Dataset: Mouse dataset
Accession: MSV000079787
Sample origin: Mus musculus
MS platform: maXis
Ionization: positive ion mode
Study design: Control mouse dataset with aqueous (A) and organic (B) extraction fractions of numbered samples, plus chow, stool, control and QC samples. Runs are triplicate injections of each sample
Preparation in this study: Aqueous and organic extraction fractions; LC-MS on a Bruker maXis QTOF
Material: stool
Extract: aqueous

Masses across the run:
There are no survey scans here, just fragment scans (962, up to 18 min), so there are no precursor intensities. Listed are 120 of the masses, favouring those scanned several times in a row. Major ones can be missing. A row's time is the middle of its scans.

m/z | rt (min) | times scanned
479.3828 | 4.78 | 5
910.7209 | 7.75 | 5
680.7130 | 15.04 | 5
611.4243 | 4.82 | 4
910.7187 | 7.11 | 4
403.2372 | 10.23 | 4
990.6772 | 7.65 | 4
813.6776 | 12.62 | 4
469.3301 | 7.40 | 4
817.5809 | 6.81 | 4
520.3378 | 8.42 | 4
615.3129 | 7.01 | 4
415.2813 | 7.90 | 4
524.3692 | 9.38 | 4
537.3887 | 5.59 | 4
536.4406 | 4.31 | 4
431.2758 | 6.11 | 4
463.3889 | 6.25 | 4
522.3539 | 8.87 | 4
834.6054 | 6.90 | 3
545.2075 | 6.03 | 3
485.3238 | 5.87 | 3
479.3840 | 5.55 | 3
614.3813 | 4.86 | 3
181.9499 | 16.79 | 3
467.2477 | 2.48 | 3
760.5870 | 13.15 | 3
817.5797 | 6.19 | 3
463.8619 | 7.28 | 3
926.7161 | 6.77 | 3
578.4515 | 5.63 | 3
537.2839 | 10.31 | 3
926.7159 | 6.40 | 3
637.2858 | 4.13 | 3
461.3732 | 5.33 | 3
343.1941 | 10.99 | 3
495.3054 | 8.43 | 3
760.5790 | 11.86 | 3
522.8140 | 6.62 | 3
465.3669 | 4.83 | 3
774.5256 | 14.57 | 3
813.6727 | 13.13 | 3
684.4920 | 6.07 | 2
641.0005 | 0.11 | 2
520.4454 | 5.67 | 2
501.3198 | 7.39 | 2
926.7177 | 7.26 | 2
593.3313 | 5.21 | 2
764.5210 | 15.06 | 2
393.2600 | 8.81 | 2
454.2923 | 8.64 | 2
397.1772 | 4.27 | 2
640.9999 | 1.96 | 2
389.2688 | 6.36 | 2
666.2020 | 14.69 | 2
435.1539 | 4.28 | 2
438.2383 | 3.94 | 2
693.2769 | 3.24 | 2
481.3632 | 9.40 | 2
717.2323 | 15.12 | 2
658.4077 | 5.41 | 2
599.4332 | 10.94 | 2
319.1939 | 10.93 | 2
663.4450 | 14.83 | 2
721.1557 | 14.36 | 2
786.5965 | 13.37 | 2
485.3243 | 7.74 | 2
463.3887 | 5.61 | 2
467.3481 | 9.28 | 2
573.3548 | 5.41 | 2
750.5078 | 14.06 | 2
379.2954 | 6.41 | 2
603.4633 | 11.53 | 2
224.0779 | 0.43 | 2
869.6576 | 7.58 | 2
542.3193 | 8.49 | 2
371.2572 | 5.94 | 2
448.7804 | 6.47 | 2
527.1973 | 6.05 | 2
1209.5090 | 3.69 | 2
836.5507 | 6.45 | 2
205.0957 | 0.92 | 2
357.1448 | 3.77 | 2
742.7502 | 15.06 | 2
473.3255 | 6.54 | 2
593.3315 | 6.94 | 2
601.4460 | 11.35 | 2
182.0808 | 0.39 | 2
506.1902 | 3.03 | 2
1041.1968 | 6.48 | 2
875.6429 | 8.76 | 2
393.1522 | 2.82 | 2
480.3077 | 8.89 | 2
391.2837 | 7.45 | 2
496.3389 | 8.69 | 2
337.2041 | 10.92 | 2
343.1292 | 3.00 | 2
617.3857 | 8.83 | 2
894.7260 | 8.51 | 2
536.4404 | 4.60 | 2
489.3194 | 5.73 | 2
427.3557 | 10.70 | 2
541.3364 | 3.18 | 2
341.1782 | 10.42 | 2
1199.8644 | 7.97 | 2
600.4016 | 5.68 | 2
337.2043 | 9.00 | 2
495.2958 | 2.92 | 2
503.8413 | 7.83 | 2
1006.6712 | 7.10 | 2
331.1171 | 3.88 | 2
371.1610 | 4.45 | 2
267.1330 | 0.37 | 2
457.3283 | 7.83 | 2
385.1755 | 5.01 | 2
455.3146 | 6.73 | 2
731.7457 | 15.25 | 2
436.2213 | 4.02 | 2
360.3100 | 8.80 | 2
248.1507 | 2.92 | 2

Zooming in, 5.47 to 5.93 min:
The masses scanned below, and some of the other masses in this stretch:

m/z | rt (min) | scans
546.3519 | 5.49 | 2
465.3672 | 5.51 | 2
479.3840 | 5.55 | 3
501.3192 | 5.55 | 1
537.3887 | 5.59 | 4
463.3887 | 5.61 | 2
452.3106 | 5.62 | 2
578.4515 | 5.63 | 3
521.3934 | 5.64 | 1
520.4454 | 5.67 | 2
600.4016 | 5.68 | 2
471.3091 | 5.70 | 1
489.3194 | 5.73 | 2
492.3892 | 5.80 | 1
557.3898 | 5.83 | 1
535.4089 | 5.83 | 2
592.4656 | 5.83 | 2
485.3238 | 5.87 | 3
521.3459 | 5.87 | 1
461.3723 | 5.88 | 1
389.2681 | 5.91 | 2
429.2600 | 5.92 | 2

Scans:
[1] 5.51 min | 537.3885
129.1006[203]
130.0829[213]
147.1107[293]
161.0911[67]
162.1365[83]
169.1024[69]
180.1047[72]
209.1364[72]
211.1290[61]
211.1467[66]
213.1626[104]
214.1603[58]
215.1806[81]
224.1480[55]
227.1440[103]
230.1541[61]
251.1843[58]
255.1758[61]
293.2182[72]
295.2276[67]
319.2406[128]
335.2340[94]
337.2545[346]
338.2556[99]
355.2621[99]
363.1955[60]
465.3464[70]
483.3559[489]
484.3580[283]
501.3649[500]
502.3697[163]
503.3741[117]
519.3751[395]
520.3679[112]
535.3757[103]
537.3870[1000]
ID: The ion is C30H53N2O6+. (p = 1.00).
Peak assignments: 129.1006 C6H13N2O+ | 161.0911 C6H13N2O3+ | 209.1364 C9H21O5+ | 211.1290 C7H19N2O5+ | 211.1467 C16H19+ | 213.1626 C16H21+ | 224.1480 C9H22NO5+ | 230.1541 C15H20NO+ | 251.1843 C12H27O5+ | 335.2340 C19H31N2O3+ | 337.2545 C17H37O6+ | 465.3464 C30H45N2O2+ | 483.3559 C30H47N2O3+ (loss of 3 H2O) | 484.3580 C27H50NO6+ (loss of C3H3N) | 501.3649 C30H49N2O4+ (loss of 2 H2O) | 519.3751 C30H51N2O5+ (loss of H2O) | 537.3870 precursor

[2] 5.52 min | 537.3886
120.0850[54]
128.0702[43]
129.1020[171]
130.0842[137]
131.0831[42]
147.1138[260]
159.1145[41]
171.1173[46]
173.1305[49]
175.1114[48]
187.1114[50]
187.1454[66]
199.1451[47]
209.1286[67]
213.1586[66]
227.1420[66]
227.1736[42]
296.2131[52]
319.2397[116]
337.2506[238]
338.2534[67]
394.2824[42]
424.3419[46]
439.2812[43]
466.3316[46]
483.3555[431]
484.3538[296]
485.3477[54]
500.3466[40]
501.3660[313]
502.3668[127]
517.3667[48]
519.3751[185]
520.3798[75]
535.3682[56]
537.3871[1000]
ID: [M+H]+ of C30H52N2O6; best candidate, uncertain: Lys-CA, CC(CCC(=O)NC(CCCCN)C(=O)O)C1CCC2C3C(O)CC4CC(O)CCC4(C)C3CC(O)C12C.

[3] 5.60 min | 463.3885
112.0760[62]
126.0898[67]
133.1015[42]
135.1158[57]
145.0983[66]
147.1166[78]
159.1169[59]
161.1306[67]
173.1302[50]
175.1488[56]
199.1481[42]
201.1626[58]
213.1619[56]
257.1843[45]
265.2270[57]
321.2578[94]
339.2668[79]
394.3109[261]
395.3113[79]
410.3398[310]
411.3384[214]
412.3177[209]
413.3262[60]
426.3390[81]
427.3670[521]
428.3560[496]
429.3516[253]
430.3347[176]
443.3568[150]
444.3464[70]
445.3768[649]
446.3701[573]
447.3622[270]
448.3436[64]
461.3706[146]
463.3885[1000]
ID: C28H51N2O3+; most likely C28H50N2O3 as [M+H]+. No structure assigned.

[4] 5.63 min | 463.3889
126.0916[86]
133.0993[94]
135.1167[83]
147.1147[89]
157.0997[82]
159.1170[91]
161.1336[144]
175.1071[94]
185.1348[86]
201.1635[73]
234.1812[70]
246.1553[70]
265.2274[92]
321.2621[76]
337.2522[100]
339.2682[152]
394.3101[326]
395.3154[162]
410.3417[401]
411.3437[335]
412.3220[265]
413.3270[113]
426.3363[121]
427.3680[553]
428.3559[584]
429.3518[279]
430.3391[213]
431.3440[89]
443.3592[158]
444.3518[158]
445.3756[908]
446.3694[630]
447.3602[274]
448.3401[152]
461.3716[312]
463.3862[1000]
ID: C28H51N2O3+; most likely C28H50N2O3 as [M+H]+. No structure assigned.

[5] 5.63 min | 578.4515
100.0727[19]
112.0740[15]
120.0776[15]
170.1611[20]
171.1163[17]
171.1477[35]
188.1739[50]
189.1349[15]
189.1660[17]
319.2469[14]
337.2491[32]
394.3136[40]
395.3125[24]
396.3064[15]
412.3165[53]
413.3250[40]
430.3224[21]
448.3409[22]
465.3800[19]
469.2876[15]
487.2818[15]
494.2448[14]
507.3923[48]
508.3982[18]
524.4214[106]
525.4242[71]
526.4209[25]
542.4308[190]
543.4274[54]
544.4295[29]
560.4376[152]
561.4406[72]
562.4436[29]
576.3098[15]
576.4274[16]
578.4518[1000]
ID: Ion formula probably C33H60N3O5+. (p = 0.57).
Peak assignments: 112.0740 C6H10NO+ | 171.1163 C13H15+ | 171.1477 C9H19N2O+ | 188.1739 C9H22N3O+ | 319.2469 C17H35O5+ | 337.2491 C19H33N2O3+ | 395.3125 C24H43O4+ | 396.3064 C23H42NO4+ | 412.3165 C22H42N3O4+ | 413.3250 C24H45O5+ | 448.3409 C27H46NO4+ | 465.3800 C31H49N2O+ | 507.3923 C33H51N2O2+ | 524.4214 C33H54N3O2+ (loss of 3 H2O) | 525.4242 C30H57N2O5+ (loss of C3H3N) | 526.4209 C29H56N3O5+ (loss of C4H4) | 542.4308 C33H56N3O3+ (loss of 2 H2O) | 560.4376 C33H58N3O4+ (loss of H2O) | 578.4518 precursor

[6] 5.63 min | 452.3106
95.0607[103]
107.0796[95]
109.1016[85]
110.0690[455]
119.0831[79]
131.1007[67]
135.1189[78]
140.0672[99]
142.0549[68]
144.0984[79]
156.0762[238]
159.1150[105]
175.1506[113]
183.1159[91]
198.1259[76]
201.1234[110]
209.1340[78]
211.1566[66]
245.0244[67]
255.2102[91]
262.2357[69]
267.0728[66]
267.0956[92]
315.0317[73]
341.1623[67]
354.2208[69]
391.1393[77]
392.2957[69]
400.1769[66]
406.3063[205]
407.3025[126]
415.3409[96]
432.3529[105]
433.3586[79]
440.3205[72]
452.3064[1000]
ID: The ion is C24H42N3O5+. This scan alone may not settle the call.

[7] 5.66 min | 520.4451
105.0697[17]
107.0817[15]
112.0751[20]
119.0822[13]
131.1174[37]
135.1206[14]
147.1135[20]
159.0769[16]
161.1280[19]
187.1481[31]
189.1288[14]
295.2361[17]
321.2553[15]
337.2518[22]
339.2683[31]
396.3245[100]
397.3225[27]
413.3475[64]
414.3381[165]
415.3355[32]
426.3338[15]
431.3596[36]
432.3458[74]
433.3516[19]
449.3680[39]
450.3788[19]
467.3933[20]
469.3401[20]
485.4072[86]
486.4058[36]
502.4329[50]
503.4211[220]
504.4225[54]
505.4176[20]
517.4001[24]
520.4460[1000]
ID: C31H58N3O3+; most likely C31H57N3O3 as [M+H]+. No structure assigned. (p = 0.94). Likely class: Steroids and steroid derivatives.
Peak assignments: 105.0697 C8H9+ | 107.0817 C3H11N2O2+ | 112.0751 C6H10NO+ | 119.0822 C4H11N2O2+ | 131.1174 C6H15N2O+ | 159.0769 C6H11N2O3+ | 161.1280 C7H17N2O2+ | 187.1481 C14H19+ | 295.2361 C17H31N2O2+ | 431.3596 C27H47N2O2+ (loss of C4H11NO) | 432.3458 C27H46NO3+ (loss of C4H12N2) | 485.4072 C31H53N2O2+ (loss of H2O + NH3) | 486.4058 C30H52N3O2+ | 502.4329 C31H56N3O2+ (loss of H2O) | 503.4211 C31H55N2O3+ (loss of NH3) | 520.4460 precursor
Ranked candidates for C31H57N3O3 [M+H]+: CC(CCC(=O)NCCCCNCCCN)C1CCC2C3CCC4CC(O)CCC4(C)C3CC(O)C12C (in silico), p=5% | CC(CCC(=O)NCCCNCCCCN)C1CCC2C3CC(O)C4CC(O)CCC4(C)C3CCC12C (in silico), p=4% | CC(CCC(=O)NCCCNCCCCN)C1CCC2C3C(O)CC4CCCCC4(C)C3CC(O)C12C (in silico), p=3% | other, p=88%

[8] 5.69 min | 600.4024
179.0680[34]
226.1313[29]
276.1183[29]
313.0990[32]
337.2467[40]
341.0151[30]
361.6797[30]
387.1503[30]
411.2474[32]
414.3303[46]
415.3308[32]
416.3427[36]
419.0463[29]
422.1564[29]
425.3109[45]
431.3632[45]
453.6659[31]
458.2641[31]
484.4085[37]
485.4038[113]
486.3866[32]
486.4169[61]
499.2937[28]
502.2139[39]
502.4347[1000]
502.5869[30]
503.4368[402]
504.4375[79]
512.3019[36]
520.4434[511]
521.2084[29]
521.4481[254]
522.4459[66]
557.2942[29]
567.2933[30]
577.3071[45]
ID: Ion formula probably C31H58N3O6S+. (p = 0.55).
Peak assignments: 337.2467 C19H33N2O3+ | 414.3303 C22H44N3O4+ | 486.4169 C28H56NO5+ | 502.4347 C31H56N3O2+ (loss of H2O4S) | 520.4434 C31H58N3O3+ (loss of SO3)

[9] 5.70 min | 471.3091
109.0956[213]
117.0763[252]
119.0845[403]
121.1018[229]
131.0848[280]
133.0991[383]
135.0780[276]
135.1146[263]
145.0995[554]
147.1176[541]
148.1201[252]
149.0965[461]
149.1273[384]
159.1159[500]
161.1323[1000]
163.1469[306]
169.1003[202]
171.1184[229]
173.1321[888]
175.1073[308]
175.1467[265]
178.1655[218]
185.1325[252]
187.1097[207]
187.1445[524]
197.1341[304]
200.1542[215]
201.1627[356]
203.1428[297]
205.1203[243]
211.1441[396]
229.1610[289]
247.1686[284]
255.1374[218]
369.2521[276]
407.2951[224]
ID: The ion is C29H43O5+. (p = 0.90).
Peak assignments: 119.0845 C9H11+ | 121.1018 C9H13+ | 131.0848 C10H11+ | 145.0995 C11H13+ | 149.0965 C10H13O+ | 159.1159 C12H15+ | 161.1323 C12H17+ | 163.1469 C12H19+ | 169.1003 C13H13+ | 173.1321 C13H17+ | 175.1467 C13H19+ | 185.1325 C14H17+ | 187.1097 C13H15O+ | 200.1542 C15H20+• | 201.1627 C15H21+ | 203.1428 C14H19O+ | 205.1203 C13H17O2+ | 247.1686 C16H23O2+ | 255.1374 C17H19O2+ | 407.2951 C28H39O2+ (loss of CH2O2 + H2O)

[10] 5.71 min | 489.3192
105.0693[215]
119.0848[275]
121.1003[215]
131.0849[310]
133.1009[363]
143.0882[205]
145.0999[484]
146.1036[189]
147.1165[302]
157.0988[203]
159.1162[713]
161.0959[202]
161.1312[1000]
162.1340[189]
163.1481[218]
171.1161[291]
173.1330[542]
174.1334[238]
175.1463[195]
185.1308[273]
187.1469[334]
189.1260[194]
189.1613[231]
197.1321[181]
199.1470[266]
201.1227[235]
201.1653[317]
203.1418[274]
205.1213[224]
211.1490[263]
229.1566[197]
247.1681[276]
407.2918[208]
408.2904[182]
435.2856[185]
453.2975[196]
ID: The ion is C29H45O6+. (p = 1.00).
Peak assignments: 105.0693 C8H9+ | 119.0848 C9H11+ | 121.1003 C9H13+ | 131.0849 C10H11+ | 133.1009 C10H13+ | 145.0999 C11H13+ | 147.1165 C11H15+ | 159.1162 C12H15+ | 161.0959 C11H13O+ | 161.1312 C12H17+ | 163.1481 C12H19+ | 171.1161 C13H15+ | 173.1330 C13H17+ | 175.1463 C13H19+ | 185.1308 C14H17+ | 187.1469 C14H19+ | 189.1260 C13H17O+ | 197.1321 C15H17+ | 199.1470 C15H19+ | 203.1418 C14H19O+ | 205.1213 C13H17O2+ | 229.1566 C16H21O+ | 247.1681 C16H23O2+ | 407.2918 C28H39O2+ | 435.2856 C29H39O3+ (loss of 3 H2O) | 453.2975 C29H41O4+ (loss of 2 H2O)
Ranked candidates for C29H44O6 [M+H]+: CC1(C)CCC2(C(=O)O)CCC3=C(CCC4C3(C)CCC3C4(C)CC(O)C(O)C3(C)C(=O)O)C2C1, p=15% | other, p=85%

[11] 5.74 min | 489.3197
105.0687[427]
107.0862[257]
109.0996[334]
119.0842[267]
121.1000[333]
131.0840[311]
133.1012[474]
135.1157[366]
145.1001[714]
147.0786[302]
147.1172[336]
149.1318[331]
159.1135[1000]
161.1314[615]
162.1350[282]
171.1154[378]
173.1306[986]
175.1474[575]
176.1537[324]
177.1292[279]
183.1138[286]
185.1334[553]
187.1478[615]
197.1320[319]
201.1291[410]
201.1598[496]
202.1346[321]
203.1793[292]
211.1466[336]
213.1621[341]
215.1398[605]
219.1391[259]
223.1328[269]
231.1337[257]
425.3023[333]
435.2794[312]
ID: Ion formula probably C29H45O6+. (p = 0.53).
Peak assignments: 105.0687 C8H9+ | 107.0862 C8H11+ | 109.0996 C8H13+ | 119.0842 C9H11+ | 121.1000 C9H13+ | 131.0840 C10H11+ | 133.1012 C10H13+ | 135.1157 C10H15+ | 145.1001 C11H13+ | 147.0786 C10H11O+ | 147.1172 C11H15+ | 149.1318 C11H17+ | 161.1314 C12H17+ | 171.1154 C13H15+ | 173.1306 C13H17+ | 175.1474 C13H19+ | 187.1478 C14H19+ | 197.1320 C15H17+ | 202.1346 C14H18O+• | 203.1793 C15H23+ | 211.1466 C16H19+ | 213.1621 C16H21+ | 223.1328 C13H19O3+ | 425.3023 C28H41O3+ (loss of CH2O2 + H2O)

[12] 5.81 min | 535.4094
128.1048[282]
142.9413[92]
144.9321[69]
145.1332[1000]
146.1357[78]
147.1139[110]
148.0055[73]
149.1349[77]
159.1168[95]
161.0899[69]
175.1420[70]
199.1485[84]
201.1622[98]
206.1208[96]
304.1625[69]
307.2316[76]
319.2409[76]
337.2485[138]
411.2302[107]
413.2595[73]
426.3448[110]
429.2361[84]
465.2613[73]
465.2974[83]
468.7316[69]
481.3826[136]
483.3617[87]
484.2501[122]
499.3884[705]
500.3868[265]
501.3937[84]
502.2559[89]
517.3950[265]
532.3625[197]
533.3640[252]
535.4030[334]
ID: C31H55N2O5+; most likely C31H54N2O5 as [M+H]+. No structure assigned. (p = 0.79). Likely class: Steroids and steroid derivatives.
Peak assignments: 145.1332 C7H17N2O+ | 159.1168 C12H15+ | 175.1420 C8H19N2O2+ | 199.1485 C15H19+ | 201.1622 C15H21+ | 337.2485 C19H33N2O3+ | 499.3884 C31H51N2O3+ (loss of 2 H2O) | 517.3950 C31H53N2O4+ (loss of H2O) | 535.4030 precursor
Ranked candidates for C31H54N2O5 [M+H]+: CC(=O)NCCCCCNC(=O)CCC(C)C1CCC2C3C(O)C(O)C4CC(O)CCC4(C)C3CCC12C (in silico), p=13% | CC(CCC(=O)NCCCN1CCOCC1)C1CCC2C3C(O)CC4CC(O)CCC4(C)C3CC(O)C12C, p=4% | other, p=83%

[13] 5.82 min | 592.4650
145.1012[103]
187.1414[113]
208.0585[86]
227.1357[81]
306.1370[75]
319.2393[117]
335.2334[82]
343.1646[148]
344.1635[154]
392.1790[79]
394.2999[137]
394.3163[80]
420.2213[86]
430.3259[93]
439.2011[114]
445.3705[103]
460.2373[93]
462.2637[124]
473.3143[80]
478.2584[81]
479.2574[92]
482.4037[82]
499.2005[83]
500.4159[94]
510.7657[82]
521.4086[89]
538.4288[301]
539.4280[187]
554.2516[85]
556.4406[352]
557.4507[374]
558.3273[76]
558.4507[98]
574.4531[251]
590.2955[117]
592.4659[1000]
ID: Mass differences fit H2O to 574.4531, 2 H2O to 556.4406. Small ions: 145.1012 C11H13+. No confident formula. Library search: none.

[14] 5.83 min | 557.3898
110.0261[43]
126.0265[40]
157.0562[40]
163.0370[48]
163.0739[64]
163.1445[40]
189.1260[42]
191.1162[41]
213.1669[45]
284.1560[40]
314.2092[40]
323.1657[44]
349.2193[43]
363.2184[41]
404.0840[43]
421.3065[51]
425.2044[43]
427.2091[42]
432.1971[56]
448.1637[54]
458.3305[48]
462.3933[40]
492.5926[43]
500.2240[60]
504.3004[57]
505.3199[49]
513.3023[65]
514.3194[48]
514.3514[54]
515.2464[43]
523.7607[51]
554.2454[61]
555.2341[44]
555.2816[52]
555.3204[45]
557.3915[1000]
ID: Elutes with scan 12, and together they fit one molecule, C31H54N2O5, as [M+H]+ there and [M+Na]+ here. That would make the ion C31H54N2NaO5+.

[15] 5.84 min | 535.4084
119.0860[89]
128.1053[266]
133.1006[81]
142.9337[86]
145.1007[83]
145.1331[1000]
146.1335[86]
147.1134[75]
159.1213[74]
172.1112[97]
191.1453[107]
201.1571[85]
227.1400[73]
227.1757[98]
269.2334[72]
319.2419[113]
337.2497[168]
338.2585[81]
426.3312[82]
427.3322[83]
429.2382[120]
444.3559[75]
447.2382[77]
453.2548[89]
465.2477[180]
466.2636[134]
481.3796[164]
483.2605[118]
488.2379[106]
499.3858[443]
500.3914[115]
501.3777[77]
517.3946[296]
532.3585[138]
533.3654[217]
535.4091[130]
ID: C31H55N2O5+; most likely C31H54N2O5 as [M+H]+. No structure assigned. (p = 0.78).
Peak assignments: 119.0860 C9H11+ | 128.1053 C7H14NO+ | 133.1006 C10H13+ | 145.1007 C11H13+ | 145.1331 C7H17N2O+ | 147.1134 C6H15N2O2+ | 172.1112 C12H14N+ | 227.1757 C12H23N2O2+ | 337.2497 C19H33N2O3+ | 481.3796 C31H49N2O2+ (loss of 3 H2O) | 499.3858 C31H51N2O3+ (loss of 2 H2O) | 517.3946 C31H53N2O4+ (loss of H2O) | 535.4091 precursor
Ranked candidates for C31H54N2O5 [M+H]+: CC(=O)NCCCCCNC(=O)CCC(C)C1CCC2C3C(O)C(O)C4CC(O)CCC4(C)C3CCC12C (in silico), p=13% | CC(CCC(=O)NCCCN1CCOCC1)C1CCC2C3C(O)CC4CC(O)CCC4(C)C3CC(O)C12C, p=7% | other, p=80%

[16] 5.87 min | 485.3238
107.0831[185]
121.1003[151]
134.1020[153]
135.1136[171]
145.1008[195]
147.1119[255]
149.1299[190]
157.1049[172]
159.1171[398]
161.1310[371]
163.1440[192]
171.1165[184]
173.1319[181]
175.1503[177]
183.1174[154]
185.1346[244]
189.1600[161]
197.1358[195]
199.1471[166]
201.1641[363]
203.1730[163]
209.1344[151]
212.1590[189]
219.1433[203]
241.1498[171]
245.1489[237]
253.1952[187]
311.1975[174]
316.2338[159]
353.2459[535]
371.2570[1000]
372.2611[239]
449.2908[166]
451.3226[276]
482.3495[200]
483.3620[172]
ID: Ion formula probably C30H45O5+.

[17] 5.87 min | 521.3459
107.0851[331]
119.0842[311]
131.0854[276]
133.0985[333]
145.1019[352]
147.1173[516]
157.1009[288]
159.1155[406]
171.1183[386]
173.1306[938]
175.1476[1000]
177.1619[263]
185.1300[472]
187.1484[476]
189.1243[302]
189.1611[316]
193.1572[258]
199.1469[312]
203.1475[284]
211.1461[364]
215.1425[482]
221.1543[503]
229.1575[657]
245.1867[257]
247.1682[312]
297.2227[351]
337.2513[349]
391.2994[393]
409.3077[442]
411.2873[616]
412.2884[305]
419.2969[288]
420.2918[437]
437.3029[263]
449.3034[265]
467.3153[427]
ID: C30H49O7+; most likely C30H48O7 as [M+H]+. No structure assigned. (p = 0.93).
Peak assignments: 107.0851 C8H11+ | 119.0842 C9H11+ | 131.0854 C10H11+ | 147.1173 C11H15+ | 157.1009 C12H13+ | 159.1155 C12H15+ | 173.1306 C13H17+ | 175.1476 C13H19+ | 177.1619 C13H21+ | 187.1484 C14H19+ | 193.1572 C13H21O+ | 199.1469 C15H19+ | 211.1461 C16H19+ | 215.1425 C15H19O+ | 221.1543 C14H21O2+ | 229.1575 C16H21O+ | 247.1682 C16H23O2+ | 391.2994 C28H39O+ | 409.3077 C28H41O2+ | 411.2873 C27H39O3+ | 419.2969 C22H43O7+ | 437.3029 C29H41O3+ | 449.3034 C30H41O3+ | 467.3153 C30H43O4+ (loss of 3 H2O)

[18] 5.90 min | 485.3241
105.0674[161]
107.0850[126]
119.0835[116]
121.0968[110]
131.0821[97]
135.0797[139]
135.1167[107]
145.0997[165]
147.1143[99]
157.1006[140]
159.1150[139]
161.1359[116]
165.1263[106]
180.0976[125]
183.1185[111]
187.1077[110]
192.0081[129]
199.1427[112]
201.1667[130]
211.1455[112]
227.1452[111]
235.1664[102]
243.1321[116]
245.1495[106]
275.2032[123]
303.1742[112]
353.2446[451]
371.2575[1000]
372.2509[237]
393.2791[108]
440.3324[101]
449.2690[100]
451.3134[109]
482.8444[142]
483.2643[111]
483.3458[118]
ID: Ion formula probably C30H45O5+. (p = 0.84).
Peak assignments: 107.0850 C8H11+ | 135.0797 C9H11O+ | 135.1167 C10H15+ | 145.0997 C11H13+ | 157.1006 C12H13+ | 159.1150 C12H15+ | 165.1263 C11H17O+ | 235.1664 C15H23O2+ | 353.2446 C24H33O2+ | 371.2575 C24H35O3+ | 393.2791 C27H37O2+ (loss of C3H8O3)

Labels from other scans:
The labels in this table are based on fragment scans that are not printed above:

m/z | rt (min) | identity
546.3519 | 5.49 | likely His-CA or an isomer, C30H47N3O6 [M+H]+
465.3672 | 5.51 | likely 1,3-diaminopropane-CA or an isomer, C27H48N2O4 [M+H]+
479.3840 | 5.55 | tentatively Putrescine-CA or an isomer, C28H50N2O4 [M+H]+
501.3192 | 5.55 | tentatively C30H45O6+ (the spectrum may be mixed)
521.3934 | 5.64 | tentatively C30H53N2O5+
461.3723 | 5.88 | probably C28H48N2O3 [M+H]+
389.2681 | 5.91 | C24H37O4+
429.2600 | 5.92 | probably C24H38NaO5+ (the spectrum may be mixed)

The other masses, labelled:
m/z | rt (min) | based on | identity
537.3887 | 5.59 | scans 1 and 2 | tentatively Lys-CA, C30H52N2O6 [M+H]+
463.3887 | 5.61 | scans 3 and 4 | probably C28H50N2O3 [M+H]+
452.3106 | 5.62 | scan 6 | probably C24H42N3O5+
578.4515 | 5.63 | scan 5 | tentatively C33H60N3O5+
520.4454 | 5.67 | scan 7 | probably C31H57N3O3 [M+H]+
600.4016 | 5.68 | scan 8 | tentatively C31H58N3O6S+
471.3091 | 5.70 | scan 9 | C29H43O5+
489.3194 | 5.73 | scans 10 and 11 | C29H45O6+
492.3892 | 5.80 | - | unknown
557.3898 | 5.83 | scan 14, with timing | probably [M+Na]+ of the molecule that gives 535.4089 (C31H54N2O5)
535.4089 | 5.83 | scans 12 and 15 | probably C31H54N2O5 [M+H]+
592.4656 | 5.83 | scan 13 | unknown
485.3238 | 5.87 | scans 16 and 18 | tentatively C30H45O5+
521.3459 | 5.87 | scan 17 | probably C30H48O7 [M+H]+

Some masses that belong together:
- At 5.83 min, 2 masses probably come from one molecule, C31H54N2O5: 535.4089 [M+H]+ and 557.3898 [M+Na]+.